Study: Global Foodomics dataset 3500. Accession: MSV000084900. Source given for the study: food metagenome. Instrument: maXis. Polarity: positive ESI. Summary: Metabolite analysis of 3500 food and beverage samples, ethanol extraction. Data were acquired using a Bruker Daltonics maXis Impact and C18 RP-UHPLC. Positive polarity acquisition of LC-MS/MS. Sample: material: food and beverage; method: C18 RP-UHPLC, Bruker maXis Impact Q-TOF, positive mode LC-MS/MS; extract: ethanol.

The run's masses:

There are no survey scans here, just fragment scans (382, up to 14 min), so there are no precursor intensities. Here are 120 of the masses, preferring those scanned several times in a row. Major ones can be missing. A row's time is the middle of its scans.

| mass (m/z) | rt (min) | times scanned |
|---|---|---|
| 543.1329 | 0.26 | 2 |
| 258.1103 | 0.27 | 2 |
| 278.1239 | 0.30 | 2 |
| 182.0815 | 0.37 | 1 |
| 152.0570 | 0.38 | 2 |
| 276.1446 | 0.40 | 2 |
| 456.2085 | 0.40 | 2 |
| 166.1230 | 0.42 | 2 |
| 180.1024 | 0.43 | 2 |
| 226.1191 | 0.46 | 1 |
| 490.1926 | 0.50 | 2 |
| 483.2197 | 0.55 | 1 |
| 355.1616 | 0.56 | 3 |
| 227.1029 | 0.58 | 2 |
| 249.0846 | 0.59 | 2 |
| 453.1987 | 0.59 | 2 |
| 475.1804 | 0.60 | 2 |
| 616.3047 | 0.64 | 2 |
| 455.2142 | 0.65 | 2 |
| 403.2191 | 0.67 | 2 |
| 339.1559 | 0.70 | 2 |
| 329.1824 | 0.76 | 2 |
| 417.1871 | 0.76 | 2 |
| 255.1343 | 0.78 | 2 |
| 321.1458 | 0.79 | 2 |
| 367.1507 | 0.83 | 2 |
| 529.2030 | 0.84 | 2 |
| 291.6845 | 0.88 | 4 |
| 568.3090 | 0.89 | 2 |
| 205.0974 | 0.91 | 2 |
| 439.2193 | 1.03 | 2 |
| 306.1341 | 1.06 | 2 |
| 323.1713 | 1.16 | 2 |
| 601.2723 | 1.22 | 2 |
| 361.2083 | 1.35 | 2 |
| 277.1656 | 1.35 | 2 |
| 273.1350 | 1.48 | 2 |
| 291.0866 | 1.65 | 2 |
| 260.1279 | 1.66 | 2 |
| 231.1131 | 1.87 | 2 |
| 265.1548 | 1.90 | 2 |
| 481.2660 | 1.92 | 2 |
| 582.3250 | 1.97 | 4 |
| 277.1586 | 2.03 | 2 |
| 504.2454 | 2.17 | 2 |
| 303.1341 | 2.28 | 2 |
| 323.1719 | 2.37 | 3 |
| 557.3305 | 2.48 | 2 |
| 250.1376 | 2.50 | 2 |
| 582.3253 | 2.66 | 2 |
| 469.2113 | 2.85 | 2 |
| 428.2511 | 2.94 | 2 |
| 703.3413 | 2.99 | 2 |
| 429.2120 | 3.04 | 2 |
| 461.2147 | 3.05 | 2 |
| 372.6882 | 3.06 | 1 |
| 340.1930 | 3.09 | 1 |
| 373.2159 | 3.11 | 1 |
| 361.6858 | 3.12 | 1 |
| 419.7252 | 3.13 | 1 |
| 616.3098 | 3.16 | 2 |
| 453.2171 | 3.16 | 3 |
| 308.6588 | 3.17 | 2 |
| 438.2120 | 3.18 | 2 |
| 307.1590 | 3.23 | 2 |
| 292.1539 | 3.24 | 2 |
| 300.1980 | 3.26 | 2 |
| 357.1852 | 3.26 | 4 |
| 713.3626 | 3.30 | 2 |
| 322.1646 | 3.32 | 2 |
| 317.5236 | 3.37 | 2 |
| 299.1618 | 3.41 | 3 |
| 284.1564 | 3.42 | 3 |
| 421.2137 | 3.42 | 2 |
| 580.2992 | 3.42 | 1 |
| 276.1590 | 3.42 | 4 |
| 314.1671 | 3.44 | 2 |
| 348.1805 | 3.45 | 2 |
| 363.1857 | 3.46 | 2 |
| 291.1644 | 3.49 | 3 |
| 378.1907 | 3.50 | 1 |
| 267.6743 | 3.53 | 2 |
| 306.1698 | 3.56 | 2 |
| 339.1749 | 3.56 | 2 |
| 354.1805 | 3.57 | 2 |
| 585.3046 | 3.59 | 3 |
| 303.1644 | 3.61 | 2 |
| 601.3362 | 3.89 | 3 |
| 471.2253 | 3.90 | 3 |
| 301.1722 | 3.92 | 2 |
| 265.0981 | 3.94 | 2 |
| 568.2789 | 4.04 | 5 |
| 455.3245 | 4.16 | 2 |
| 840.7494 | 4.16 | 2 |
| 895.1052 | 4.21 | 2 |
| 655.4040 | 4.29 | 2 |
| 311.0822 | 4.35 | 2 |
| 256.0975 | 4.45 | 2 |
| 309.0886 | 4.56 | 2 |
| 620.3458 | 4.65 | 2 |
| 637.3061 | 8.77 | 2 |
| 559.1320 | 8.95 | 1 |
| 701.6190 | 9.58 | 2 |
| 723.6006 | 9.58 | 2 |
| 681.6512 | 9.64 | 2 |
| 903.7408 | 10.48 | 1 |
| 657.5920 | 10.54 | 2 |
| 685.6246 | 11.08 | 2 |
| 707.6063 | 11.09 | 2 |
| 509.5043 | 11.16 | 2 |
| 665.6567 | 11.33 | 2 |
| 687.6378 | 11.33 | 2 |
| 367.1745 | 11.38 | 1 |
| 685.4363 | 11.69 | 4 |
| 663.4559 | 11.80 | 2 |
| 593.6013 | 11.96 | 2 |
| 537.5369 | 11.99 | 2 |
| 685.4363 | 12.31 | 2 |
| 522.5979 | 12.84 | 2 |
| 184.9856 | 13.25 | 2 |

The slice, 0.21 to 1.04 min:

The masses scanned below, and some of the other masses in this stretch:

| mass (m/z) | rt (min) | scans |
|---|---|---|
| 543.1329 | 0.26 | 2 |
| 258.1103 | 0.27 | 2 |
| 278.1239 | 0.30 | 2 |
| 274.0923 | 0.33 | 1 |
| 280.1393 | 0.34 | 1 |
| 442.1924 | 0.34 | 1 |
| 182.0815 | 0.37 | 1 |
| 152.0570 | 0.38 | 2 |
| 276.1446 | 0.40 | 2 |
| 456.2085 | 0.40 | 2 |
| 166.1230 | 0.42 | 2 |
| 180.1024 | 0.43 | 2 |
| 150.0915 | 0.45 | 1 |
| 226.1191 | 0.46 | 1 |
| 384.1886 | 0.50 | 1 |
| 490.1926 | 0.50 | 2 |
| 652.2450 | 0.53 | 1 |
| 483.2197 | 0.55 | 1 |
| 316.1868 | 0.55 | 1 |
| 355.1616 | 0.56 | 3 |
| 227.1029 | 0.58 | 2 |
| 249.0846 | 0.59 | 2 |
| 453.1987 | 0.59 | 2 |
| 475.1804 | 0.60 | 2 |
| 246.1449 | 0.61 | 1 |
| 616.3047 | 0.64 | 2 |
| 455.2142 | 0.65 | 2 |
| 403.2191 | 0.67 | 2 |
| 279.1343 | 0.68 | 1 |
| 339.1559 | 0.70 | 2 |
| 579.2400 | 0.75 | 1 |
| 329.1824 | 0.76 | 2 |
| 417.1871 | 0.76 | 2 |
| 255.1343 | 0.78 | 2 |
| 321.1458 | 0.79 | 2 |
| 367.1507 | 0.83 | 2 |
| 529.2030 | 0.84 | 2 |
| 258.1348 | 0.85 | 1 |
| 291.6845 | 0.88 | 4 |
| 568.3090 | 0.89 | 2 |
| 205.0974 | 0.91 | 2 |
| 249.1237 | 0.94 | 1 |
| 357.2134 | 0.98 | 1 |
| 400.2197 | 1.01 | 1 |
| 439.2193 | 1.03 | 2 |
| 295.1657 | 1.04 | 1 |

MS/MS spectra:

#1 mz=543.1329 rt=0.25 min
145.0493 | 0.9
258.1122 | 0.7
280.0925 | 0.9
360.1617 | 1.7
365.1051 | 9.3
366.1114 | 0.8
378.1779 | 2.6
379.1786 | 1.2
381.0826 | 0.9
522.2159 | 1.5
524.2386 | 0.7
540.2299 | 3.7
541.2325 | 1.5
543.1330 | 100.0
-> Ion formula C21H28NaO15+; adduct and structure open. This scan alone may not settle the call.

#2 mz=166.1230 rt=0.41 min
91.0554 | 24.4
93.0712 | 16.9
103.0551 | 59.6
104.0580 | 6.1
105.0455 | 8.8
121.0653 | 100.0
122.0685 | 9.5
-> Ion formula C10H16NO+; adduct and structure open. This scan alone may not settle the call.
Peaks:
91.0554 C7H7+
103.0551 C8H7+
121.0653 C8H9O+

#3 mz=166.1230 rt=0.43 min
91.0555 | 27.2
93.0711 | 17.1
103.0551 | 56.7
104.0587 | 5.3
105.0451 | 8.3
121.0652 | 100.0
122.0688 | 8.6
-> Ion formula C10H16NO+; adduct and structure open. This scan alone may not settle the call.
Peaks:
93.0711 C7H9+
103.0551 C8H7+
121.0652 C8H9O+

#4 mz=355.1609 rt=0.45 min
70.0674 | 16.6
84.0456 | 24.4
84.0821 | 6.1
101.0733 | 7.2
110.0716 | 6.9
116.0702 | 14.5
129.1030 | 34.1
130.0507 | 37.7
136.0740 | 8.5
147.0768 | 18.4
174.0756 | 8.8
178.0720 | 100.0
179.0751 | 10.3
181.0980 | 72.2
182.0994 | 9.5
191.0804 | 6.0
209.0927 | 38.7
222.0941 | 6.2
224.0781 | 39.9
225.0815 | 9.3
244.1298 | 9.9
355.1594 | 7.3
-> Likely formula C15H22N4O6 ([M+H]+, ion C15H23N4O6+).
Peaks:
110.0716 C5H8N3+
116.0702 C5H10NO2+
129.1030 C6H13N2O+
130.0507 C5H8NO3+
147.0768 C5H11N2O3+
174.0756 C7H12NO4+
178.0720 C6H12NO5+
181.0980 C9H13N2O2+
209.0927 C10H13N2O3+
244.1298 C10H18N3O4+
355.1594 C15H23N4O6+ precursor
Candidates, with the chance of each:
NC(=O)CCC(NC(=O)C1CCCN1C(=O)C1CCC(=O)N1)C(=O)O as [M+H]+ (in silico), p=0.19
Glu-Pro-Gln, NC(=O)CCC(NC(=O)C1CCCN1C(=O)C(N)CCC(=O)O)C(=O)O as [M+H-H2O]+, p=0.09
none of these, p=0.72

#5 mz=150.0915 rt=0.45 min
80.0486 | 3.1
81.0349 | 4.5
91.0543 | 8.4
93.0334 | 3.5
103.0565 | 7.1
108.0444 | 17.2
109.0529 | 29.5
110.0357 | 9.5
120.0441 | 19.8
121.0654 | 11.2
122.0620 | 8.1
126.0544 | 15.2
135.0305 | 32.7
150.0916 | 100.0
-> Ion formula probably C9H12NO+.
Peaks:
91.0543 C7H7+
93.0334 C6H5O+
108.0444 C6H6NO+
109.0529 C6H7NO+•
120.0441 C7H6NO+
121.0654 C8H9O+
150.0916 C9H12NO+ precursor

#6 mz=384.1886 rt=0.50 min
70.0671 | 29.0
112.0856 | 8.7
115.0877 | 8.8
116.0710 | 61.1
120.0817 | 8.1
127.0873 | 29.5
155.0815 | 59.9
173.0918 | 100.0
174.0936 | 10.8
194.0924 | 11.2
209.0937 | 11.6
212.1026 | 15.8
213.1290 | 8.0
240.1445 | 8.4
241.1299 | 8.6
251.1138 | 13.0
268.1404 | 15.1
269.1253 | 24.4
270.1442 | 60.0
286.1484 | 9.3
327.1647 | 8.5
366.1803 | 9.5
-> Likely formula C16H25N5O6 ([M+H]+, ion C16H26N5O6+). Class: Polypeptides.
Peaks:
115.0877 C5H11N2O+
116.0710 C5H10NO2+
120.0817 C8H10N+
127.0873 C6H11N2O+
155.0815 C7H11N2O2+
173.0918 C7H13N2O3+
194.0924 C9H12N3O2+
212.1026 C9H14N3O3+
240.1445 C9H22NO6+
241.1299 C10H17N4O3+
251.1138 C11H15N4O3+
268.1404 C11H18N5O3+
269.1253 C11H17N4O4+
Candidates for C16H25N5O6 [M+H]+, with the chance of each:
NCC(=O)NCC(=O)N1CCCC1C(=O)NCC(=O)N1CCCC1C(=O)O (in silico), p=0.16
NC(=O)CC(N)C(=O)N1CCCC1C(=O)NCC(=O)N1CCCC1C(=O)O (in silico), p=0.04
none of these, p=0.80

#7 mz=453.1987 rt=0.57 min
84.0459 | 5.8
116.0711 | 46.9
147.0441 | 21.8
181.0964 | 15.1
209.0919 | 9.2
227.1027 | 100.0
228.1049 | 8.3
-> Ion formula probably C20H29N4O8+.
Peaks:
116.0711 C5H10NO2+
147.0441 C9H7O2+
209.0919 C10H13N2O3+
227.1027 C10H15N2O4+

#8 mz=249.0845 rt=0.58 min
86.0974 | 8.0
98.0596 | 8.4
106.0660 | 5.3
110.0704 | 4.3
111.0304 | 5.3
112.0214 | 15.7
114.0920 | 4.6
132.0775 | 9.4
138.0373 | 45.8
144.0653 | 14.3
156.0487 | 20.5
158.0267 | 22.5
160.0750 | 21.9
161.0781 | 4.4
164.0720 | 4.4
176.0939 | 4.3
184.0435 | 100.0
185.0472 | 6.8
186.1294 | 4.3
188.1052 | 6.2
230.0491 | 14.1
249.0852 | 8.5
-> Ion formula C10H14N2NaO4+; adduct and structure open. This ion alone may not settle the call. Some main peaks are unassigned, so the spectrum may be mixed.

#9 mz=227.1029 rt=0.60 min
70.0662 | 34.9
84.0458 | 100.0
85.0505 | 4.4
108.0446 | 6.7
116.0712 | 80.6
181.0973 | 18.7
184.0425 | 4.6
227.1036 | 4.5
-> Ion formula C10H15N2O4+; adduct and structure open. This scan alone may not settle the call.
Peaks:
70.0662 C4H8N+
108.0446 C6H6NO+
116.0712 C5H10NO2+
181.0973 C9H13N2O2+
227.1036 C10H15N2O4+ precursor

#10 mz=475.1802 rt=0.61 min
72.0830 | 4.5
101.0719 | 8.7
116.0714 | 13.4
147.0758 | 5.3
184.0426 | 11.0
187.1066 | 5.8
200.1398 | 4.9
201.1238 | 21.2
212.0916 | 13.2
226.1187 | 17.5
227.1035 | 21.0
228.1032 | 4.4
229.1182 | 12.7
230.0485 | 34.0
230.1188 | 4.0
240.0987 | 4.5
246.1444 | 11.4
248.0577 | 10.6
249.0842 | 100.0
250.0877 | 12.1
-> Ion formula C20H28N4NaO8+; adduct and structure open. This scan alone may not settle the call.
Peaks:
101.0719 C4H9N2O+
116.0714 C5H10NO2+
187.1066 C6H16N2NaO3+
200.1398 C9H18N3O2+
201.1238 C9H17N2O3+
212.0916 C10H14NO4+
226.1187 C10H16N3O3+
227.1035 C10H15N2O4+
228.1032 C14H14NO2+
229.1182 C10H17N2O4+
240.0987 C10H14N3O4+
248.0577 C15H8N2O2+•

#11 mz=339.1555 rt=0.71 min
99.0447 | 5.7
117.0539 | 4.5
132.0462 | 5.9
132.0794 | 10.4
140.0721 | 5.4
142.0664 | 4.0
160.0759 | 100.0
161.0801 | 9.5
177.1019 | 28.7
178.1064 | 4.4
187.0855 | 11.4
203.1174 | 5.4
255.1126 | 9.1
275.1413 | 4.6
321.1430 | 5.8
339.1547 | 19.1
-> Neutral losses: C6H10O5 to 177.1019. Low-mass fragments fit 99.0447 C5H7O2+.

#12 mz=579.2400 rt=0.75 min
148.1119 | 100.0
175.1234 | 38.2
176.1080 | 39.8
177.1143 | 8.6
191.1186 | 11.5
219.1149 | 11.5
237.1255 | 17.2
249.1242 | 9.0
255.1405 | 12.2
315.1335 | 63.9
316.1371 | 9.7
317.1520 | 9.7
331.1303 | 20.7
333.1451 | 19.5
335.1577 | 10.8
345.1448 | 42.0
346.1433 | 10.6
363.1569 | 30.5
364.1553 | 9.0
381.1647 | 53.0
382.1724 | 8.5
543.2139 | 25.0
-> Low-mass fragments fit 148.1119 C10H14N+.

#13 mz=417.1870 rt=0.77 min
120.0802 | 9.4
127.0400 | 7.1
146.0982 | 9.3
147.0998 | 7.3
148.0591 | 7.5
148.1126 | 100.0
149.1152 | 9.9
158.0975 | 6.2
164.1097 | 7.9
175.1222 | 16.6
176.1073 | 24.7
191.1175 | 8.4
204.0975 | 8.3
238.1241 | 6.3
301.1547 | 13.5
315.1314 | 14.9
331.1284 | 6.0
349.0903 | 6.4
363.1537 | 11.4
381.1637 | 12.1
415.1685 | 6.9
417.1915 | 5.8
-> Low-mass fragments fit 158.0975 C11H12N+, 148.1126 C10H14N+.

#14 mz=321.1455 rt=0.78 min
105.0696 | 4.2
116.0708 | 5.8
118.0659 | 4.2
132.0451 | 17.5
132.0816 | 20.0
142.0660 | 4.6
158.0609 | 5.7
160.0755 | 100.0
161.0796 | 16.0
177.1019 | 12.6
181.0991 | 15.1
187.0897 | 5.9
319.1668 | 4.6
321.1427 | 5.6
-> Likely formula C16H20N2O5 ([M+H]+, ion C16H21N2O5+).
Peaks:
105.0696 C8H9+
116.0708 C5H10NO2+
118.0659 C8H8N+
132.0451 C8H6NO+
132.0816 C9H10N+
142.0660 C10H8N+
158.0609 C10H8NO+
160.0755 C10H10NO+
177.1019 C10H13N2O+
321.1427 C16H21N2O5+ precursor
Candidates for C16H20N2O5 [M+H]+, with the chance of each:
O=C(O)CCCC(NCCc1c[nH]c2ccc(O)cc12)C(=O)O (in silico), p=0.15
O=C(O)CCC(O)CC(=O)NCCc1c[nH]c2ccc(O)cc12 (in silico), p=0.03
none of these, p=0.82

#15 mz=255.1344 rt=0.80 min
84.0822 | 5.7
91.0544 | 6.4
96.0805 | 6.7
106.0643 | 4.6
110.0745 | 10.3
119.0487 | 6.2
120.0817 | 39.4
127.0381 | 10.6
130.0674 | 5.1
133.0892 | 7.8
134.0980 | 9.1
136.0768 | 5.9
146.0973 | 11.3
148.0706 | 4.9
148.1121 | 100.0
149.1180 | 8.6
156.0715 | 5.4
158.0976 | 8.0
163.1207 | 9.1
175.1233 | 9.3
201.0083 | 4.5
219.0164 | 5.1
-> Likely formula C12H18N2O4 ([M+H]+, ion C12H19N2O4+).
Peaks:
91.0544 C7H7+
96.0805 C6H10N+
119.0487 C8H7O+
120.0817 C8H10N+
136.0768 C8H10NO+
146.0973 C10H12N+
148.1121 C10H14N+
158.0976 C11H12N+
175.1233 C11H15N2+

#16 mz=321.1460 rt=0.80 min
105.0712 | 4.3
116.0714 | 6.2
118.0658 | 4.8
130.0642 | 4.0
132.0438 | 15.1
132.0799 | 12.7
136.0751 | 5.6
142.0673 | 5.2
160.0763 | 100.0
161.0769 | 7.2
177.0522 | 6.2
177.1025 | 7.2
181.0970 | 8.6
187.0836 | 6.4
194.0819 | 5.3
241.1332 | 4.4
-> Likely formula C16H20N2O5 ([M+H]+, ion C16H21N2O5+).
Peaks:
116.0714 C5H10NO2+
118.0658 C8H8N+
132.0438 C8H6NO+
136.0751 C8H10NO+
160.0763 C10H10NO+
177.1025 C10H13N2O+
181.0970 C9H13N2O2+
194.0819 C10H12NO3+
241.1332 C15H17N2O+
Candidates for C16H20N2O5 [M+H]+, with the chance of each:
O=C(O)CCCC(NCCc1c[nH]c2ccc(O)cc12)C(=O)O (in silico), p=0.15
O=C(O)CCC(O)CC(=O)NCCc1c[nH]c2ccc(O)cc12 (in silico), p=0.03
none of these, p=0.82

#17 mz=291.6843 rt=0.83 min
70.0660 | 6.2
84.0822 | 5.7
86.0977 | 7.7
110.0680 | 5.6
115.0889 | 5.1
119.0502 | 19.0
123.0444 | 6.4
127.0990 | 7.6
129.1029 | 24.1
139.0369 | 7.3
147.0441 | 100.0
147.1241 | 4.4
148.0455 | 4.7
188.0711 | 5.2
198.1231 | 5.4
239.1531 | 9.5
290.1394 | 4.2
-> Unknown.

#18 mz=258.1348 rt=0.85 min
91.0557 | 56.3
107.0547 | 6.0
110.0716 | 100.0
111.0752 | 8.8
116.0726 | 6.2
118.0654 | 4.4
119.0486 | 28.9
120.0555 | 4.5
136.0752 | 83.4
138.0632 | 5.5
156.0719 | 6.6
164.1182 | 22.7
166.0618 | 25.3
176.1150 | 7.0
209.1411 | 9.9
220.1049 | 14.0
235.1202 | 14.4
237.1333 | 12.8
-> Low-mass fragments fit 164.1182 C9H14N3+, 110.0716 C5H8N3+.

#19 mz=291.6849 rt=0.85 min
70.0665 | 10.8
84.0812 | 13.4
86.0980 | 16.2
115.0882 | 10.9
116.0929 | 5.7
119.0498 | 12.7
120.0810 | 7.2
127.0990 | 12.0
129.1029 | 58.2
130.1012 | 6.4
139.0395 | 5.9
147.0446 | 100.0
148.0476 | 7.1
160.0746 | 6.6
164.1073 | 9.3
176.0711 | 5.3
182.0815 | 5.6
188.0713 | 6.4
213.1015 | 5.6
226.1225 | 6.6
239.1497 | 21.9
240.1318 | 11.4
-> Low-mass fragments fit 84.0812 C5H10N+.

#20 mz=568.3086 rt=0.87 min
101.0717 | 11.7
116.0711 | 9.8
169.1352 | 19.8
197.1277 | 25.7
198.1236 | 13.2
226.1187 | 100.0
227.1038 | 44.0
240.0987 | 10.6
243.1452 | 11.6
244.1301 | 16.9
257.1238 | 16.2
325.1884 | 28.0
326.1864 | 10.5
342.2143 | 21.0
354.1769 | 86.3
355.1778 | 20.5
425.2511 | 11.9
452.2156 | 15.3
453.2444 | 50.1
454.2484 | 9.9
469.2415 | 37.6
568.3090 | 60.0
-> Low-mass fragments fit 116.0711 C5H10NO2+, 101.0717 C4H9N2O+.

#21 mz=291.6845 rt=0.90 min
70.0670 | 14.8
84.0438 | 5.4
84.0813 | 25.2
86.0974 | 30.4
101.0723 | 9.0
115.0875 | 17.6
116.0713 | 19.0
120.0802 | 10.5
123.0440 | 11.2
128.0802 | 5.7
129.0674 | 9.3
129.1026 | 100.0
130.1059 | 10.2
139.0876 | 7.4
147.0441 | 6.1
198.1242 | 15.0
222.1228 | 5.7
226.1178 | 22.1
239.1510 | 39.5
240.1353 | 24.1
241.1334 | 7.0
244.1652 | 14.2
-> Low-mass fragments fit 84.0813 C5H10N+.

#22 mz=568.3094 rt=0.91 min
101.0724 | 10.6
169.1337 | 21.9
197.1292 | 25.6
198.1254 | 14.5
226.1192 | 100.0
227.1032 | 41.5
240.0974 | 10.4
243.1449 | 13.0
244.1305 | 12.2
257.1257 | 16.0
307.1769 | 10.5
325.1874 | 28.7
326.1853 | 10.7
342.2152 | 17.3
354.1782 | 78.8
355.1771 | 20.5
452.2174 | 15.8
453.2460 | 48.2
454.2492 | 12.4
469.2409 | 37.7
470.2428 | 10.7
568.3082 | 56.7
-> Unassigned.

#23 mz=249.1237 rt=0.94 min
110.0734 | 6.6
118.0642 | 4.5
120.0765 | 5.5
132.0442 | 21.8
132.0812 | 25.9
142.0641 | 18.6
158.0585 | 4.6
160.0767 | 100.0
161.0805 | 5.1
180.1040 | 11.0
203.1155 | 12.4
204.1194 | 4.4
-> Likely formula C13H16N2O3 ([M+H]+, ion C13H17N2O3+).
Peaks:
132.0442 C8H6NO+
132.0812 C9H10N+
160.0767 C10H10NO+
Candidates for C13H16N2O3 [M+H]+, with the chance of each:
CC(NCCc1c[nH]c2ccc(O)cc12)C(=O)O, p=0.13
CC(O)C(=O)NCCc1c[nH]c2ccc(O)cc12 (in silico), p=0.07
none of these, p=0.80

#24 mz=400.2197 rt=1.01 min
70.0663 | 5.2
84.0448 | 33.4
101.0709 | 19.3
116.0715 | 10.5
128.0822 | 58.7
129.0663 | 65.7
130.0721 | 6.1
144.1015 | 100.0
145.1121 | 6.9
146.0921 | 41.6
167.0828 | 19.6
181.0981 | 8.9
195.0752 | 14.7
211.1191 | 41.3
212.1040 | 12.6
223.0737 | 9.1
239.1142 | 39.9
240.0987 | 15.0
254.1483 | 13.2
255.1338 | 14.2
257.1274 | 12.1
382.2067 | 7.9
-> Ion formula probably C17H30N5O6+.
Peaks:
84.0448 C4H6NO+
101.0709 C4H9N2O+
116.0715 C5H10NO2+
128.0822 C5H10N3O+
129.0663 C5H9N2O2+
144.1015 C7H14NO2+
146.0921 C5H12N3O2+
167.0828 C8H11N2O2+
181.0981 C9H13N2O2+
212.1040 C9H14N3O3+
239.1142 C10H15N4O3+
240.0987 C10H14N3O4+
255.1338 C12H19N2O4+
257.1274 C12H19NO5+•

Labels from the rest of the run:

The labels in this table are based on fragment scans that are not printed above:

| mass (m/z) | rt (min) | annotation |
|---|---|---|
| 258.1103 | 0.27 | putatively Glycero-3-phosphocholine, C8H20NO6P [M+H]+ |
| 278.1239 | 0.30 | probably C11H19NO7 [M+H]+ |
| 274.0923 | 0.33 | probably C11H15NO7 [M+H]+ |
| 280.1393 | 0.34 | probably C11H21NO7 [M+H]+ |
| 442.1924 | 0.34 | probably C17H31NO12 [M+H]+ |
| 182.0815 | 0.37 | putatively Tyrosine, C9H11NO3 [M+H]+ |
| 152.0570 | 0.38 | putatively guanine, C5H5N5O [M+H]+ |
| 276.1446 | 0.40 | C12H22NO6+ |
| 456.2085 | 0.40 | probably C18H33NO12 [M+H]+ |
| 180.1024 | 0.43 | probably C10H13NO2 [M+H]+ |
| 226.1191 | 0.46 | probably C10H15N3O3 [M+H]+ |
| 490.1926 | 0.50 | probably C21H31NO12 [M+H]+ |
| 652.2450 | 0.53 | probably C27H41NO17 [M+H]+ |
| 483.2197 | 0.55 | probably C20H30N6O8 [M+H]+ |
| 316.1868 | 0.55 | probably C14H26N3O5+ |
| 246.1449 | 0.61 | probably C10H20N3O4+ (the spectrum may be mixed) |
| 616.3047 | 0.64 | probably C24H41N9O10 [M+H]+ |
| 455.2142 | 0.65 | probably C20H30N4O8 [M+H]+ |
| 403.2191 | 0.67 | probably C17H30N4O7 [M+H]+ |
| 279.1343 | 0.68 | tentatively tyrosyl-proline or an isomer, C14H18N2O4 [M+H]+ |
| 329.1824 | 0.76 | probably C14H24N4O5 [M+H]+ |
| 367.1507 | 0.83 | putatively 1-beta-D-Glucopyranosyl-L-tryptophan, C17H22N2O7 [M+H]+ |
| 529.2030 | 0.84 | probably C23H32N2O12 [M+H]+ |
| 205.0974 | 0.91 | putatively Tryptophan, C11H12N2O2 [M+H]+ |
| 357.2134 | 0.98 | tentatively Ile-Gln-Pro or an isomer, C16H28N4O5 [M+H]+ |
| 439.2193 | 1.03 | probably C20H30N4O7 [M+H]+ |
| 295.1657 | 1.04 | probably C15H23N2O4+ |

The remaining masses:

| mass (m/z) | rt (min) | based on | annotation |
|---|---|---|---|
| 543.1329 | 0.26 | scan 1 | probably C21H28NaO15+ |
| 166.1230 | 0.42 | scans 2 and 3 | probably C10H16NO+ |
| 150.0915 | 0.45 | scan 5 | tentatively C9H12NO+ |
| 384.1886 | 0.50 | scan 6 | probably C16H25N5O6 [M+H]+ |
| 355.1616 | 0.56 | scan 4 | probably C15H22N4O6 [M+H]+ |
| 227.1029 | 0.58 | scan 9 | probably C10H15N2O4+ |
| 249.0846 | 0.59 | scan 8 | probably C10H14N2NaO4+ (the spectrum may be mixed) |
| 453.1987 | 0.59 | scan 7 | tentatively C20H29N4O8+ |
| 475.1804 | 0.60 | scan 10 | probably C20H28N4NaO8+ |
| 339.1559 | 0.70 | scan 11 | unknown |
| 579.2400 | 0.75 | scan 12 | unknown |
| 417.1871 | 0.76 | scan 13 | unknown |
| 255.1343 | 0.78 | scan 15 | probably C12H18N2O4 [M+H]+ |
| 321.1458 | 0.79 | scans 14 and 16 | probably C16H20N2O5 [M+H]+ |
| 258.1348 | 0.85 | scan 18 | unknown |
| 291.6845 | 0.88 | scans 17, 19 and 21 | unknown |
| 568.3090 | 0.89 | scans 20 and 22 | unknown |
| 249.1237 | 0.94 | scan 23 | probably C13H16N2O3 [M+H]+ |
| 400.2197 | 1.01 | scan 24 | tentatively C17H30N5O6+ |